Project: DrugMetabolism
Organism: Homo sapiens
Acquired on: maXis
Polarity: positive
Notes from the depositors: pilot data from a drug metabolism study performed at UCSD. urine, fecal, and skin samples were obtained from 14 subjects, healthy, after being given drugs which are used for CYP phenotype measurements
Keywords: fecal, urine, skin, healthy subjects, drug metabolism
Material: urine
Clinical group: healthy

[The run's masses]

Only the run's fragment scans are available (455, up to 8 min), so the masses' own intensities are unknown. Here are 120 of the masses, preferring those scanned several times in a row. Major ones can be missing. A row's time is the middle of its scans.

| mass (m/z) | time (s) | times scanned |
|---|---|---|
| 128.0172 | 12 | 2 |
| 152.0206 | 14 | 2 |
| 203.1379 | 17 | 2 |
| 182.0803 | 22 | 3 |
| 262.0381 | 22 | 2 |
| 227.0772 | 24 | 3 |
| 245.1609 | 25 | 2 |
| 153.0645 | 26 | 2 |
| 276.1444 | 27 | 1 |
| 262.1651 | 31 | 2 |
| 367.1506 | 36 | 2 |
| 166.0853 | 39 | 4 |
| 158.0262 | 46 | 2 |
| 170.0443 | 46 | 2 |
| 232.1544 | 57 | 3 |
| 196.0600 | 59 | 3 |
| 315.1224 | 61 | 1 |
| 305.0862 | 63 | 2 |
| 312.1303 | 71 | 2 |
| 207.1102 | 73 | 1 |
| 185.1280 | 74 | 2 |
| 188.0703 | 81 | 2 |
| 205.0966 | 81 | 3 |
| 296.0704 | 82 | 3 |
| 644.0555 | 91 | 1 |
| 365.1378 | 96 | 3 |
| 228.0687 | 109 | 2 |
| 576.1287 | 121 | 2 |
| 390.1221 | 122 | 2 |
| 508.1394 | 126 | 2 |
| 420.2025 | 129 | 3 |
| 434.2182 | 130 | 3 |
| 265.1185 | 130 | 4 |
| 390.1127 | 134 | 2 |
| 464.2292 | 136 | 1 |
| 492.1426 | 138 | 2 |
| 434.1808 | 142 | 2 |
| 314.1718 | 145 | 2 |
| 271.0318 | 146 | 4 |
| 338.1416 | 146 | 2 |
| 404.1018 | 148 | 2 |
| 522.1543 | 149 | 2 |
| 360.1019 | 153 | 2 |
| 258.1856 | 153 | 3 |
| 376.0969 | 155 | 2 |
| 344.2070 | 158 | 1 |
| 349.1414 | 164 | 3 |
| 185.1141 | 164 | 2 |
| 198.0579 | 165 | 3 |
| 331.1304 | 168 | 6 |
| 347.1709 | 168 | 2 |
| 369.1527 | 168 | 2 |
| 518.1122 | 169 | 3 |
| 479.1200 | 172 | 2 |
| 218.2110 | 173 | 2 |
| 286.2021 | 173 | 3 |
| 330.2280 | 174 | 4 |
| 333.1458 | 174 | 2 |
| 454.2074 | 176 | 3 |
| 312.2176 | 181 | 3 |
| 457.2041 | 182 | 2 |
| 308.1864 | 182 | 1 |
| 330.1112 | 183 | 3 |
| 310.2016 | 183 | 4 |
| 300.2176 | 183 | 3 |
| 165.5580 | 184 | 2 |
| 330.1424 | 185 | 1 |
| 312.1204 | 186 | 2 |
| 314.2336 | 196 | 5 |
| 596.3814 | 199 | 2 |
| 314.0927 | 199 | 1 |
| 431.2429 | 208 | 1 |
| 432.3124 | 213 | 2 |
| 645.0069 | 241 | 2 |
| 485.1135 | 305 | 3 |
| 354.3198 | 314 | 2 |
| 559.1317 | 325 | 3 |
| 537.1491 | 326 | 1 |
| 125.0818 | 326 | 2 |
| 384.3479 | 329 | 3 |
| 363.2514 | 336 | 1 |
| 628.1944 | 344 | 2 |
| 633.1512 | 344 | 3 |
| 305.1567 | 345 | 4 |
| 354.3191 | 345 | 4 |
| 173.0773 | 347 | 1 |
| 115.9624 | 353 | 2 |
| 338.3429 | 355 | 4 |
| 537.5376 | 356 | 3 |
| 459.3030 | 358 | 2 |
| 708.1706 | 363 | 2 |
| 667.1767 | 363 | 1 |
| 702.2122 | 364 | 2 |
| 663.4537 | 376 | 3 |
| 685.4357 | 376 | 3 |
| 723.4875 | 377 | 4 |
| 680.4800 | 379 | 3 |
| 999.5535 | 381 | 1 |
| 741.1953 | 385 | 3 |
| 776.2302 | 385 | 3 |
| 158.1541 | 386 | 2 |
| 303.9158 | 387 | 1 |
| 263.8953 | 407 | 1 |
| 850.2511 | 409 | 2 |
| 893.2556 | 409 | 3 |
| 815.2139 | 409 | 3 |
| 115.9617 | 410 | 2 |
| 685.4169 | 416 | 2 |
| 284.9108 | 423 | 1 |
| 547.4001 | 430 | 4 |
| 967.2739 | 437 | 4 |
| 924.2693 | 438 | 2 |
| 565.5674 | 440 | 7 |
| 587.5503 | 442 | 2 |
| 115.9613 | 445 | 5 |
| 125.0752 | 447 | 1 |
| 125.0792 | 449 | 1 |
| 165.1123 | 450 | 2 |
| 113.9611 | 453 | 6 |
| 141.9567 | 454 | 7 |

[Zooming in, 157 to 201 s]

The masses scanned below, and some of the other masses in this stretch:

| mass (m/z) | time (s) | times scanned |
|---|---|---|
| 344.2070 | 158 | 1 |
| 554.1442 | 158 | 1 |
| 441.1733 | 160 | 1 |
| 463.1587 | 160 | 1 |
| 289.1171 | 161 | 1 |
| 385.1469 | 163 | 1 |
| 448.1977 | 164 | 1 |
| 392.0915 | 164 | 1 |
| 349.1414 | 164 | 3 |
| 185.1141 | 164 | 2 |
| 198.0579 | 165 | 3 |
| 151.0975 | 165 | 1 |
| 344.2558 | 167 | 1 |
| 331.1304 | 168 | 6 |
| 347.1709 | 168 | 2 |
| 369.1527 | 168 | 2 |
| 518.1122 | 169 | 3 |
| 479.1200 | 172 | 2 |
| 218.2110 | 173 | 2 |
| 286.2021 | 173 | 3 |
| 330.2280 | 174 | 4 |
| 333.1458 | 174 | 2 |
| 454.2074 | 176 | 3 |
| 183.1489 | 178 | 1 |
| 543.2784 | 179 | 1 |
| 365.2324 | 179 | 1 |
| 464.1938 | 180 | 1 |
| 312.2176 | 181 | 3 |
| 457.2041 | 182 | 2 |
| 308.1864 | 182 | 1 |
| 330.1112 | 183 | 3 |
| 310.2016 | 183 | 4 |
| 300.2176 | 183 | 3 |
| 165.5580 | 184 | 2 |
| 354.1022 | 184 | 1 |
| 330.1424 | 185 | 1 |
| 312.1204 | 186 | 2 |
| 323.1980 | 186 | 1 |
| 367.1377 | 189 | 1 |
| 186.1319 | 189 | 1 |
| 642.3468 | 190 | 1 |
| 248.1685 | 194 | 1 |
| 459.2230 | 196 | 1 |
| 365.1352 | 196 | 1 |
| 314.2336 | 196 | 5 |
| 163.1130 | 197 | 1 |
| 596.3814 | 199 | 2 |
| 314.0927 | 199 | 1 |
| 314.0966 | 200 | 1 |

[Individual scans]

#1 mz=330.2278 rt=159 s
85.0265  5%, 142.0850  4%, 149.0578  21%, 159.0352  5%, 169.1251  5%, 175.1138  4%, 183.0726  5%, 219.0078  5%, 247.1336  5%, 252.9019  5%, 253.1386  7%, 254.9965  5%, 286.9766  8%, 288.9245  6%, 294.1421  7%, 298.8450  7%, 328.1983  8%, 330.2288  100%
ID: Tentative composition C17H32NO5+. A better scan would help confirm this.

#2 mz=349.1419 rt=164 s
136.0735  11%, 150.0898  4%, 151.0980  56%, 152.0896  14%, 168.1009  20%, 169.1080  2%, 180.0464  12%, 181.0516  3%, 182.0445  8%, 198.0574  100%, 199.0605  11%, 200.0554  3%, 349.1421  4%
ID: Tentative composition C20H22NaO4+. This ion alone may not settle the call. Much of the strong signal is not assigned to this ion.

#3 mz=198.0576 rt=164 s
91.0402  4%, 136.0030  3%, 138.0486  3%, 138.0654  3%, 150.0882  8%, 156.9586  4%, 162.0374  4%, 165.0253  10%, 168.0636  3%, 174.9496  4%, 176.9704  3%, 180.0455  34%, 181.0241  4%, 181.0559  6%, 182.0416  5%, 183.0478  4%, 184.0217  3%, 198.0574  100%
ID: Ion C9H12NO2S+, likely [M+H]+ of C9H11NO2S; structure open. A better scan would help confirm this.
Fragment ions: m/z 162.0374 C9H8NS+ loss of 2 H2O; m/z 180.0455 C9H10NOS+ loss of H2O; m/z 198.0574 C9H12NO2S+ precursor

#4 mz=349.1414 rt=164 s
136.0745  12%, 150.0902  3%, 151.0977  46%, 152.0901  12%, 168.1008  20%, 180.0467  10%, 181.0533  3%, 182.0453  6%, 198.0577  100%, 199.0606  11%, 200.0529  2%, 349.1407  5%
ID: Tentative composition C20H22NaO4+. This ion alone may not settle the call. Much of the strong signal is not assigned to this ion.

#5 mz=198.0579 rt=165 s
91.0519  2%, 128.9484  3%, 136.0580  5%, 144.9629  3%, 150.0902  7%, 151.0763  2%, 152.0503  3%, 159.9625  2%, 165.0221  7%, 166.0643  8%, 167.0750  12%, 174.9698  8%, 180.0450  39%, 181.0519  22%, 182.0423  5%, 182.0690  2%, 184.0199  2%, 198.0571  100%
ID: Composition C9H12NO2S+; not identified further. A better scan would help confirm this.

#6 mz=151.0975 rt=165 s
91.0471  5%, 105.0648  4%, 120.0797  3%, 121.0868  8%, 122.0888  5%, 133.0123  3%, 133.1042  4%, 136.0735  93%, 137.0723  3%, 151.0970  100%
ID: Tentative composition C6H15O4+. A better scan would help confirm this.
Fragment ions: m/z 121.0868 C5H13O3+ loss of CH2O; m/z 151.0970 C6H15O4+ precursor
Ranked candidates for C6H14O4 [M+H]+: Triethylene glycol, OCCOCCOCCO, p=9%; 4-(hydroxymethyl)pentane-1,2,5-triol, OCC(O)CC(CO)CO, p=3%; something else, p=88%

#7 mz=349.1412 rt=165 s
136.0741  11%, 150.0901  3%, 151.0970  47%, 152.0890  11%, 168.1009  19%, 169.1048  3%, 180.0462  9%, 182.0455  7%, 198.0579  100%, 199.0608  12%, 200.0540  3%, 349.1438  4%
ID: Tentative composition C20H22NaO4+. This ion alone may not settle the call. Much of the strong signal is not assigned to this ion.

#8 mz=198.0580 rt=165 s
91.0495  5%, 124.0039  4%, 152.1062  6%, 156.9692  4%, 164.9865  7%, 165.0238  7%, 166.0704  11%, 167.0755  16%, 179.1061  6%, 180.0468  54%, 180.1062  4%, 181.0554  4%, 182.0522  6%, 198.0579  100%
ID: Tentative composition C9H12NO2S+.
Fragment ions: m/z 180.0468 C9H10NOS+ loss of H2O; m/z 198.0579 C9H12NO2S+ precursor

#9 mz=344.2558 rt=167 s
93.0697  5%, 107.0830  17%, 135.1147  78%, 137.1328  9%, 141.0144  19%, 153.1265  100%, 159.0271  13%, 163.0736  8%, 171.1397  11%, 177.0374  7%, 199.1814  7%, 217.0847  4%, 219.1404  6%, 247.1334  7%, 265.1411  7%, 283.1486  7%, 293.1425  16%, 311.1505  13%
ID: Ion C17H34N3O4+, likely [M+H]+ of C17H33N3O4; structure open. A better scan would help confirm this.
Fragment ions: m/z 93.0697 C7H9+; m/z 135.1147 C10H15+; m/z 137.1328 C10H17+; m/z 153.1265 C10H17O+ loss of C7H17N3O3; m/z 163.0736 C10H11O2+; m/z 199.1814 C11H23N2O+ loss of C6H11NO3
Ranked candidates for C17H33N3O4 [M+H]+: Leu-Leu-Val, CC(C)CC(N)C(=O)NC(CC(C)C)C(=O)NC(C(=O)O)C(C)C, p=15%; Ile-Ile-Val, CCC(C)C(N)C(=O)NC(C(=O)NC(C(=O)O)C(C)C)C(C)CC, p=6%; Leu-Ile-Val, CCC(C)C(NC(=O)C(N)CC(C)C)C(=O)NC(C(=O)O)C(C)C, p=5%; Ile-Leu-Val, CCC(C)C(N)C(=O)NC(CC(C)C)C(=O)NC(C(=O)O)C(C)C, p=4%; something else, p=70%

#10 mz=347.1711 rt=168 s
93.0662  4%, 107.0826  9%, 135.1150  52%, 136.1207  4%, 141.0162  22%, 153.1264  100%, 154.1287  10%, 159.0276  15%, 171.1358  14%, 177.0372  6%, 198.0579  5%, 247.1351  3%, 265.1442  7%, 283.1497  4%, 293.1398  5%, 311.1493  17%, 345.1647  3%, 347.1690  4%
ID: Ion C16H27O8+, likely [M+H]+ of C16H26O8; structure open.
Fragment ions: m/z 135.1150 C10H15+; m/z 141.0162 C6H5O4+; m/z 153.1264 C10H17O+ loss of C6H10O7; m/z 159.0276 C6H7O5+ loss of C10H20O3; m/z 171.1358 C10H19O2+ loss of C6H8O6; m/z 177.0372 C6H9O6+ loss of C10H18O2; m/z 265.1442 C15H21O4+; m/z 293.1398 C16H21O5+ loss of 3 H2O; m/z 311.1493 C16H23O6+ loss of 2 H2O

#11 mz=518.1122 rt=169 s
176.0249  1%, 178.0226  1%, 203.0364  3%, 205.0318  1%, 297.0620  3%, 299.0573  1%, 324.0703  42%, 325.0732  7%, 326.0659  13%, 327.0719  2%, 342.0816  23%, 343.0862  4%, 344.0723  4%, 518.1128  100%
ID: Tentatively 1-hydroxymidazolam beta-glucuronide, O=C(O)C1OC(OCc2ncc3n2-c2ccc(Cl)cc2C(c2ccccc2F)=NC3)C(O)C(O)C1O or a related isomer (C24H21ClFN3O7, [M+H]+). Likely class: Benzodiazepines.

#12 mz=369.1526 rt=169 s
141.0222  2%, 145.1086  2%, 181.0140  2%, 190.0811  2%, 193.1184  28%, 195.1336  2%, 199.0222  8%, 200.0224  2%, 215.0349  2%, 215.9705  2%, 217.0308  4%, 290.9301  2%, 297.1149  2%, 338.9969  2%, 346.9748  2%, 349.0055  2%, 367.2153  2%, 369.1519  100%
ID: Elutes with scan 10, and together they fit one molecule, C16H26O8, as [M+H]+ there and [M+Na]+ here. The ion is then C16H26NaO8+.
Fragment ions: m/z 181.0140 C8H5O5+; m/z 193.1184 C10H18NaO2+ loss of C6H8O6; m/z 195.1336 C10H20NaO2+ loss of C6H6O6; m/z 217.0308 C6H10NaO7+ loss of C10H16O; m/z 369.1519 C16H26NaO8+ precursor

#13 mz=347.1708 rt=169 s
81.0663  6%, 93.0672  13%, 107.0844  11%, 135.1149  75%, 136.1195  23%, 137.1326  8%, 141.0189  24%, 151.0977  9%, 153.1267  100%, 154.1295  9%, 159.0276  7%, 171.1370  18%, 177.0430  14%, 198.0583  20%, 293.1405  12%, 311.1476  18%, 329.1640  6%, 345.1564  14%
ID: Tentative composition C16H27O8+.
Fragment ions: m/z 107.0844 C8H11+; m/z 135.1149 C10H15+; m/z 137.1326 C10H17+; m/z 141.0189 C6H5O4+; m/z 153.1267 C10H17O+ loss of C6H10O7; m/z 159.0276 C6H7O5+ loss of C10H20O3; m/z 171.1370 C10H19O2+ loss of C6H8O6; m/z 311.1476 C16H23O6+ loss of 2 H2O

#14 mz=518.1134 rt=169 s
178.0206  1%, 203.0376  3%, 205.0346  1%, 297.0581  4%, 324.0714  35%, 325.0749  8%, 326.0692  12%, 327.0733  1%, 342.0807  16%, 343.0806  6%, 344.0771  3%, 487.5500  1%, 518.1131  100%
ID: Tentatively 1-hydroxymidazolam beta-glucuronide, O=C(O)C1OC(OCc2ncc3n2-c2ccc(Cl)cc2C(c2ccccc2F)=NC3)C(O)C(O)C1O or a related isomer (C24H21ClFN3O7, [M+H]+).
Fragment ions: m/z 297.0581 C17H11ClFN2+; m/z 342.0807 C18H14ClFN3O+ loss of C6H8O6; m/z 518.1131 C24H22ClFN3O7+ precursor

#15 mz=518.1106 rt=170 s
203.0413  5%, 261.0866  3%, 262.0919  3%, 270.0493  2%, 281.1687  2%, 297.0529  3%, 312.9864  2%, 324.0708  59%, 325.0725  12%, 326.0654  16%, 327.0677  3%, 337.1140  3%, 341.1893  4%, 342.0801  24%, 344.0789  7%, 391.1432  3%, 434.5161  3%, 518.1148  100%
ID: Composition C24H22ClFN3O7+; not identified further.

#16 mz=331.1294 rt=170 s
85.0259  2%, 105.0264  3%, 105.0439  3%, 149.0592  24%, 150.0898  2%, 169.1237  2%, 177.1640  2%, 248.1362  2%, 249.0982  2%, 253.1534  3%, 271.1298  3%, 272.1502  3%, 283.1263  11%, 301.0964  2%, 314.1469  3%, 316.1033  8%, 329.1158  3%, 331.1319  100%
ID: Precursor loses CH4S to 283.1263.

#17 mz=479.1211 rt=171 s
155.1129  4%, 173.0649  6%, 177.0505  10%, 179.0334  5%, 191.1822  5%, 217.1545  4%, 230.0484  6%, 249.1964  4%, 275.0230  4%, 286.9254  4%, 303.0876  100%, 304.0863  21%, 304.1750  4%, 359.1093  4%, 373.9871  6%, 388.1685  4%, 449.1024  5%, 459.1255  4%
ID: Tentative composition C22H23O12+.
Fragment ions: m/z 179.0334 C9H7O4+; m/z 303.0876 C16H15O6+ loss of C6H8O6; m/z 359.1093 C19H19O7+ loss of C3H4O5; m/z 449.1024 C21H21O11+ loss of CH2O

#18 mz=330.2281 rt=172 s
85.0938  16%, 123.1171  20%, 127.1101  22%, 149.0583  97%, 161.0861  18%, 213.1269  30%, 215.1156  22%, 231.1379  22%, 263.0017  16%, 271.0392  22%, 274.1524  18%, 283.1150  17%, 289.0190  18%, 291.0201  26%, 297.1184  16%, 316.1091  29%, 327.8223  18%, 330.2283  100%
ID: Composition C17H32NO5+; not identified further. A better scan would help confirm this.

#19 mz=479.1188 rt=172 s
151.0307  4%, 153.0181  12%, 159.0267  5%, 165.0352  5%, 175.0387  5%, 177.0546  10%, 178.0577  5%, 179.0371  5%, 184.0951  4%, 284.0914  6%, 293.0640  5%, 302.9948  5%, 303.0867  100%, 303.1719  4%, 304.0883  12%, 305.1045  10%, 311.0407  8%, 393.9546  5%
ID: Tentative composition C22H23O12+.
Fragment ions: m/z 153.0181 C7H5O4+; m/z 159.0267 C6H7O5+; m/z 175.0387 C10H7O3+; m/z 177.0546 C10H9O3+; m/z 293.0640 C14H13O7+ loss of C8H10O5; m/z 302.9948 C10H7O11+ loss of C12H16O; m/z 303.0867 C16H15O6+ loss of C6H8O6; m/z 311.0407 C13H11O9+ loss of C9H12O3

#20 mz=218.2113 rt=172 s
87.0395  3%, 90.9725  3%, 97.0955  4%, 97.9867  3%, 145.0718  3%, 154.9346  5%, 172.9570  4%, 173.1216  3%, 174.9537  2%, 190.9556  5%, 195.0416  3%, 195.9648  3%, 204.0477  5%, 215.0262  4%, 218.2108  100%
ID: Composition C12H28NO2+; not identified further. A better scan would help confirm this.

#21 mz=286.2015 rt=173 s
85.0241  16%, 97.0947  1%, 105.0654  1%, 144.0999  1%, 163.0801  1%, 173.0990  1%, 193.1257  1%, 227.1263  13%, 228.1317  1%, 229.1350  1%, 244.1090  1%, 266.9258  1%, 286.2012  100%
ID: Composition C15H28NO4+; not identified further. A better scan would help confirm this.

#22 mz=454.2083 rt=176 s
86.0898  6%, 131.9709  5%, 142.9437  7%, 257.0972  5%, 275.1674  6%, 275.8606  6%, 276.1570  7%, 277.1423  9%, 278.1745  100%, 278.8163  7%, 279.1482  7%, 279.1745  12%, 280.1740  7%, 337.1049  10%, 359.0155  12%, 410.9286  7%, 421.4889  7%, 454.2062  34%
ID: Ion C22H32NO9+, likely [M+H]+ of C22H31NO9; structure open. A better scan would help confirm this.
Fragment ions: m/z 276.1570 C16H22NO3+ loss of C6H10O6; m/z 277.1423 C16H21O4+ loss of C6H11NO5; m/z 278.1745 C16H24NO3+ loss of C6H8O6; m/z 279.1745 C20H23O+; m/z 280.1740 C12H26NO6+ loss of C10H6O3; m/z 337.1049 C20H17O5+; m/z 454.2062 C22H32NO9+ precursor
Ranked candidates for C22H31NO9 [M+H]+: O=C(O)C1OC(Oc2cc(CCCCC(=O)N3CCCCC3)ccc2O)C(O)C(O)C1O (in silico), p=7%; O=C(O)C1OC(Oc2ccc(CCCCC(=O)N3CCCCC3)cc2O)C(O)C(O)C1O (in silico), p=7%; something else, p=86%

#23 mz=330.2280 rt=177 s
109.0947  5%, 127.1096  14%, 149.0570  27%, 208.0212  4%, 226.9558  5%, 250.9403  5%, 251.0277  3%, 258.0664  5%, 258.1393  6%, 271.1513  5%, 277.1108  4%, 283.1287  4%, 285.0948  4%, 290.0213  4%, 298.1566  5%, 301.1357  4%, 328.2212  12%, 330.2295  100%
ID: Composition C17H32NO5+; not identified further. A better scan would help confirm this.

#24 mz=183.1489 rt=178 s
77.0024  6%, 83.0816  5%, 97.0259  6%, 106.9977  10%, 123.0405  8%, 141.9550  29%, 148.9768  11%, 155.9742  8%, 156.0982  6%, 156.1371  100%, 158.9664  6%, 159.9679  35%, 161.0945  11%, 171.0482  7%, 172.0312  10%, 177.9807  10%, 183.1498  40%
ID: Ion C10H19N2O+, likely [M+H]+ of C10H18N2O; structure open.
Fragment ions: m/z 156.1371 C9H18NO+ loss of HCN; m/z 183.1498 C10H19N2O+ precursor

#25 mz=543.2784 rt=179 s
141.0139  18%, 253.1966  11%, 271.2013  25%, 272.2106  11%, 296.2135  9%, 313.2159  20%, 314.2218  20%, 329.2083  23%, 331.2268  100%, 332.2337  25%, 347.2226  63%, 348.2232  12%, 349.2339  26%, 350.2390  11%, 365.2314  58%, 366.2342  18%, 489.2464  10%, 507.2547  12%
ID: Ion C27H43O11+, likely [M+H]+ of C27H42O11; structure open. Likely class: Steroids and steroid derivatives.
Fragment ions: m/z 253.1966 C19H25+; m/z 313.2159 C21H29O2+; m/z 329.2083 C21H29O3+; m/z 331.2268 C21H31O3+; m/z 347.2226 C21H31O4+ loss of C6H12O7; m/z 349.2339 C21H33O4+ loss of C6H10O7; m/z 365.2314 C21H33O5+ loss of C6H10O6; m/z 489.2464 C27H37O8+ loss of 3 H2O; m/z 507.2547 C27H39O9+ loss of 2 H2O
Ranked candidates for C27H42O11 [M+H]+: CC12CCC(OC3OC(C(=O)O)C(O)C(O)C3O)CC1CCC1C2C(=O)CC2(C)C1CCC2(O)C(O)CO, p=15%; Cortolone-3-glucuronide, CC12CC(OC3OC(C(=O)O)C(O)C(O)C3O)CCC1CCC1C2C(=O)CC2(C)C1CCC2(O)C(O)CO, p=10%; CC12CCC(O)CC1CCC1C2C(O)CC2(C)C1CCC2(O)C(=O)COC1OC(C(=O)O)C(O)C(O)C1O, p=4%; something else, p=71%

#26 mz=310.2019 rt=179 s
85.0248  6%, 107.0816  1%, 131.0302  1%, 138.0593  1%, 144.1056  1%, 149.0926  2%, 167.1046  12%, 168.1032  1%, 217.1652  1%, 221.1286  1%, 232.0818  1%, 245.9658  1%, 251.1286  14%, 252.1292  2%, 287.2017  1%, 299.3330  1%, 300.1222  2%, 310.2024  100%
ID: Tentative composition C17H28NO4+.
Fragment ions: m/z 167.1046 C10H15O2+ loss of C7H13NO2; m/z 251.1286 C14H19O4+ loss of C3H9N; m/z 310.2024 C17H28NO4+ precursor

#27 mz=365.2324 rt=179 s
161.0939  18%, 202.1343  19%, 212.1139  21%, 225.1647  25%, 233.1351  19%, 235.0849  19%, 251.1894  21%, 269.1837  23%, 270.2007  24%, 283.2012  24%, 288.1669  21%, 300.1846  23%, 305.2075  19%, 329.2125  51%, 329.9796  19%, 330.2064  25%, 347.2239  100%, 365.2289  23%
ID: Tentative composition C21H33O5+.

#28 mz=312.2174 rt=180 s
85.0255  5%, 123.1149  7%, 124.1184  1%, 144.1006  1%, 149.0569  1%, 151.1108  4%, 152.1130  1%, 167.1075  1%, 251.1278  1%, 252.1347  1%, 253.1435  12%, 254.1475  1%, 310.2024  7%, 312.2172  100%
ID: Tentative composition C17H30NO4+.
Fragment ions: m/z 123.1149 C9H15+ loss of C8H15NO4; m/z 144.1006 C7H14NO2+ loss of C10H16O2; m/z 151.1108 C10H15O+ loss of C7H15NO3; m/z 167.1075 C10H15O2+ loss of C7H15NO2; m/z 253.1435 C14H21O4+ loss of C3H9N; m/z 312.2172 C17H30NO4+ precursor

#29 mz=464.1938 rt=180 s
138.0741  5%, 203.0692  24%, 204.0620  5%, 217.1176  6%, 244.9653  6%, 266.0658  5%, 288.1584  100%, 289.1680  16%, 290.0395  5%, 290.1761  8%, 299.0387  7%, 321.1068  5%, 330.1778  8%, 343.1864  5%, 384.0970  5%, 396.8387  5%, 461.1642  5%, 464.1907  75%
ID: Ion C23H30NO9+, likely [M+H]+ of C23H29NO9; structure open. Likely class: Organooxygen compounds.
Fragment ions: m/z 138.0741 C4H12NO4+; m/z 203.0692 C12H11O3+; m/z 266.0658 C12H12NO6+ loss of C11H18O3; m/z 288.1584 C17H22NO3+ loss of C6H8O6; m/z 290.1761 C17H24NO3+ loss of C6H6O6; m/z 299.0387 C12H11O9+ loss of C11H19N; m/z 343.1864 C21H27O4+ loss of C2H3NO5; m/z 464.1907 C23H30NO9+ precursor
Ranked candidates for C23H29NO9 [M+H]+: COc1cc(C=CC=CC(=O)N2CCCCC2)ccc1OC1OC(C(=O)O)C(O)C(O)C1O (in silico), p=20%; something else, p=80%

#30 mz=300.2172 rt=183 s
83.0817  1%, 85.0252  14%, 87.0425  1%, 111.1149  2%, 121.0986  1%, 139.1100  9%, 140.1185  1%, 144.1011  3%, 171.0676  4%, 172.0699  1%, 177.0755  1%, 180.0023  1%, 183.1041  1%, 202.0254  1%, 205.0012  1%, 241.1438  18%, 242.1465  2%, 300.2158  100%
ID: Tentative composition C16H30NO4+. A better scan would help confirm this.
Fragment ions: m/z 111.1149 C8H15+ loss of C8H15NO4; m/z 139.1100 C9H15O+ loss of C7H15NO3; m/z 144.1011 C7H14NO2+ loss of C9H16O2; m/z 241.1438 C13H21O4+ loss of C3H9N; m/z 300.2158 C16H30NO4+ precursor

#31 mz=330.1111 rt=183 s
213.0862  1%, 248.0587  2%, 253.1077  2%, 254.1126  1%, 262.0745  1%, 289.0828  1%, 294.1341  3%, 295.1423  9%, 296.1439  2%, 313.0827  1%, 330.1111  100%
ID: Tentative composition C16H17ClN5O+.
Fragment ions: m/z 248.0587 C12H11ClN3O+ loss of C4H6N2; m/z 253.1077 C14H13N4O+ loss of C2H4ClN; m/z 262.0745 C13H13ClN3O+ loss of C3H4N2; m/z 289.0828 C14H14ClN4O+ loss of C2H3N; m/z 294.1341 C16H16N5O+ loss of HCl; m/z 313.0827 C16H14ClN4O+ loss of NH3; m/z 330.1111 C16H17ClN5O+ precursor

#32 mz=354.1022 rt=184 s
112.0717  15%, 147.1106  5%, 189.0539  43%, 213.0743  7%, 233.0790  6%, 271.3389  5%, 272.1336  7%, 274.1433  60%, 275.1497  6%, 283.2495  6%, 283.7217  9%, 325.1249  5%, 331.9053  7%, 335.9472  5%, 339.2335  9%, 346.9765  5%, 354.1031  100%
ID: Ion C16H20NO6S+, likely [M+H]+ of C16H19NO6S; structure open. A better scan would help confirm this.
Fragment ions: m/z 189.0539 C11H9O3+ loss of C5H11NO3S; m/z 233.0790 C13H13O4+ loss of C3H7NO2S; m/z 274.1433 C16H20NO3+ loss of SO3; m/z 354.1031 C16H20NO6S+ precursor
Ranked candidates for C16H19NO6S [M+H]+: O=C(C=CC=Cc1ccc(OS(=O)(=O)O)c(O)c1)N1CCCCC1 (in silico), p=7%; O=C(C=CC=Cc1ccc(O)c(OS(=O)(=O)O)c1)N1CCCCC1 (in silico), p=7%; something else, p=86%

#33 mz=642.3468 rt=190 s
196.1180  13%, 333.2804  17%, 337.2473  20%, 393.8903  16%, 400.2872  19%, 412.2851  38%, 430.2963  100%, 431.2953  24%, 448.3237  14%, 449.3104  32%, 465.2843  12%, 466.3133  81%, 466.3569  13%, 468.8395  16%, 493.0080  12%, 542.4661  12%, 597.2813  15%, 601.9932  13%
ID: Ion C32H52NO12+, likely [M+H]+ of C32H51NO12; structure open. A better scan would help confirm this.
Fragment ions: m/z 196.1180 C7H18NO5+; m/z 333.2804 C22H37O2+; m/z 430.2963 C26H40NO4+; m/z 449.3104 C23H45O8+ loss of C9H7NO4; m/z 465.2843 C26H41O7+ loss of C6H11NO5; m/z 466.3133 C26H44NO6+ loss of C6H8O6
Ranked candidates for C32H51NO12 [M+H]+: CC(CCC(=O)NCC(=O)O)C1CCC2C3C(O)CC4CC(OC5OC(C(=O)O)C(O)C(O)C5O)CCC4(C)C3CC(O)C12C, p=25%; CC(CCC(=O)NCC(=O)O)C1CCC2C3CCC4CC(OC5OC(C(=O)O)C(O)C(O)C5O)CC(O)C4(C)C3CC(O)C12C, p=3%; something else, p=72%

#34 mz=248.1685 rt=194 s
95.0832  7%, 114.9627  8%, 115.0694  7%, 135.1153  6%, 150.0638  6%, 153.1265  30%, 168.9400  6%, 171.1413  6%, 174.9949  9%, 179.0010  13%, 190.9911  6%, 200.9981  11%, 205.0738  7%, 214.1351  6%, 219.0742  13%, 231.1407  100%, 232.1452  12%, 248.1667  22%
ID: Tentative composition C12H26NO2S+. This ion alone may not settle the call.
Fragment ions: m/z 135.1153 C10H15+; m/z 153.1265 C10H17O+; m/z 231.1407 C12H23O2S+ loss of NH3; m/z 248.1667 C12H26NO2S+ precursor

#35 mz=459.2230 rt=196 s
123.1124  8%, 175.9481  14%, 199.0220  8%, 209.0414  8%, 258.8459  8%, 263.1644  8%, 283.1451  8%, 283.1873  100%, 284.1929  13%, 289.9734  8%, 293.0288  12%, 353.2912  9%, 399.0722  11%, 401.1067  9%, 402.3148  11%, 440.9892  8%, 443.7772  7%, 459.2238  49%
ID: Ion C20H36NaO10+, likely [M+Na]+ of C20H36O10; structure open. A better scan would help confirm this.
Fragment ions: m/z 283.1873 C14H28NaO4+ loss of C6H8O6

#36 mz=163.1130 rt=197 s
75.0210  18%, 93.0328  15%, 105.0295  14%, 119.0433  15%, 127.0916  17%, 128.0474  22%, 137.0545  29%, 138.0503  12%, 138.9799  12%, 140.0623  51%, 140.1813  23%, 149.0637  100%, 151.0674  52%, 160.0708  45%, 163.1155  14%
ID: Tentative composition C11H15O+. A better scan would help confirm this. Much of the strong signal is not assigned to this ion.

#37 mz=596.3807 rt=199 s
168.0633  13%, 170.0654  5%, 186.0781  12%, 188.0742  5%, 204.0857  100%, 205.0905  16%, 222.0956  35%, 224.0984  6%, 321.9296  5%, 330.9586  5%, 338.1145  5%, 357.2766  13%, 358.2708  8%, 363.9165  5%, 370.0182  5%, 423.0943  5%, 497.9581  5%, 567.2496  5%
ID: Tentative composition C32H54NO9+.
Fragment ions: m/z 168.0633 C8H10NO3+; m/z 170.0654 C4H12NO6+; m/z 204.0857 C8H14NO5+; m/z 222.0956 C8H16NO6+; m/z 357.2766 C24H37O2+; m/z 358.2708 C23H36NO2+
Ranked candidates for C32H53NO9 [M+H]+: CC(=O)NC1C(OC2CCC3(C)C(C2)CC(O)C2C3CCC3(C)C(C(C)CCC(=O)O)CCC23)OC(CO)C(O)C1O, p=22%; CC(=O)NC1C(OC2CCC3(C)C(CCC4C3CC(O)C3(C)C(C(C)CCC(=O)O)CCC43)C2)OC(CO)C(O)C1O, p=7%; CC(=O)NC1C(OC2CCC3(C)C(C2)C(O)CC2C4CCC(C(C)CCC(=O)O)C4(C)CCC23)OC(CO)C(O)C1O, p=7%; CC(=O)NC1C(OC2CC3CC(O)CCC3(C)C3CCC4(C)C(C(C)CCC(=O)O)CCC4C23)OC(CO)C(O)C1O, p=4%; something else, p=60%

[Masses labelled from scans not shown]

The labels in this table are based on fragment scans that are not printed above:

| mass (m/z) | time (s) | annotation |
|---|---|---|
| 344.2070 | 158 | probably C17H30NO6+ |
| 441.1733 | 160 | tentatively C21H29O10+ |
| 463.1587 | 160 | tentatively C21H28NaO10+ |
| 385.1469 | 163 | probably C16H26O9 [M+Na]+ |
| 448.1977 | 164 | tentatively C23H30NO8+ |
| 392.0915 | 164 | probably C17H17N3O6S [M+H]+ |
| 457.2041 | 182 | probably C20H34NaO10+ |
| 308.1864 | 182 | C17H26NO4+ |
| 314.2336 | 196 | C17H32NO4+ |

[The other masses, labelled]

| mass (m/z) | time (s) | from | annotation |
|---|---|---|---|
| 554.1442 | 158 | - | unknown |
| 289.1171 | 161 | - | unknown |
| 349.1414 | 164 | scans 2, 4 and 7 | tentatively C20H22NaO4+ (the spectrum may be mixed) |
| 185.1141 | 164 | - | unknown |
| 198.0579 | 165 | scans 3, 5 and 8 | probably C9H11NO2S [M+H]+ |
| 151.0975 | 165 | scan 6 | tentatively C6H15O4+ |
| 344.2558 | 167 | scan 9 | probably C17H33N3O4 [M+H]+ |
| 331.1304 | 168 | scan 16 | unknown |
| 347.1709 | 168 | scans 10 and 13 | probably C16H26O8 [M+H]+ |
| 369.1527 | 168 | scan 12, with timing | probably [M+Na]+ of the molecule that gives 347.1709 (C16H26O8) |
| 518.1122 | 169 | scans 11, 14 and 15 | tentatively 1-hydroxymidazolam beta-glucuronide or an isomer, C24H21ClFN3O7 [M+H]+ |
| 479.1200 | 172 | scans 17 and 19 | tentatively C22H23O12+ |
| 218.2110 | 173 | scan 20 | probably C12H28NO2+ |
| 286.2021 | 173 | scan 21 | probably C15H28NO4+ |
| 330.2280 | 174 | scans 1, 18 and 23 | tentatively C17H32NO5+ |
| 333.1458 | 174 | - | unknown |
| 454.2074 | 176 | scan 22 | probably C22H31NO9 [M+H]+ |
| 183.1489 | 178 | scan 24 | probably C10H18N2O [M+H]+ |
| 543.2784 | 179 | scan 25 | probably C27H42O11 [M+H]+ |
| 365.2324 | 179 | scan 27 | tentatively C21H33O5+ |
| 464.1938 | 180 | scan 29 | probably C23H29NO9 [M+H]+ |
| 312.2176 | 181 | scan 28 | tentatively C17H30NO4+ |
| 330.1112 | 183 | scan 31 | tentatively C16H17ClN5O+ |
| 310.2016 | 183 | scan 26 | tentatively C17H28NO4+ |
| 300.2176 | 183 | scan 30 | tentatively C16H30NO4+ |
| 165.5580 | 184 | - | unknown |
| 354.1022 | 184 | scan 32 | probably C16H19NO6S [M+H]+ |
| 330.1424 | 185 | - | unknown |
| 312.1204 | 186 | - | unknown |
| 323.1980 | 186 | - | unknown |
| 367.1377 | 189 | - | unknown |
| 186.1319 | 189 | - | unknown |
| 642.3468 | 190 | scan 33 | probably C32H51NO12 [M+H]+ |
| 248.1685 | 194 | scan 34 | tentatively C12H26NO2S+ |
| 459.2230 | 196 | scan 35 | probably C20H36O10 [M+Na]+ |
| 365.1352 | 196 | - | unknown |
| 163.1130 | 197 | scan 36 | tentatively C11H15O+ (the spectrum may be mixed) |
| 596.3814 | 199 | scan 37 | tentatively C32H54NO9+ |
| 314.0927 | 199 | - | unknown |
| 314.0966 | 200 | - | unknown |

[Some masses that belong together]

- At 168 s, 2 masses probably come from one molecule, C16H26O8: 347.1709 [M+H]+ and 369.1527 [M+Na]+.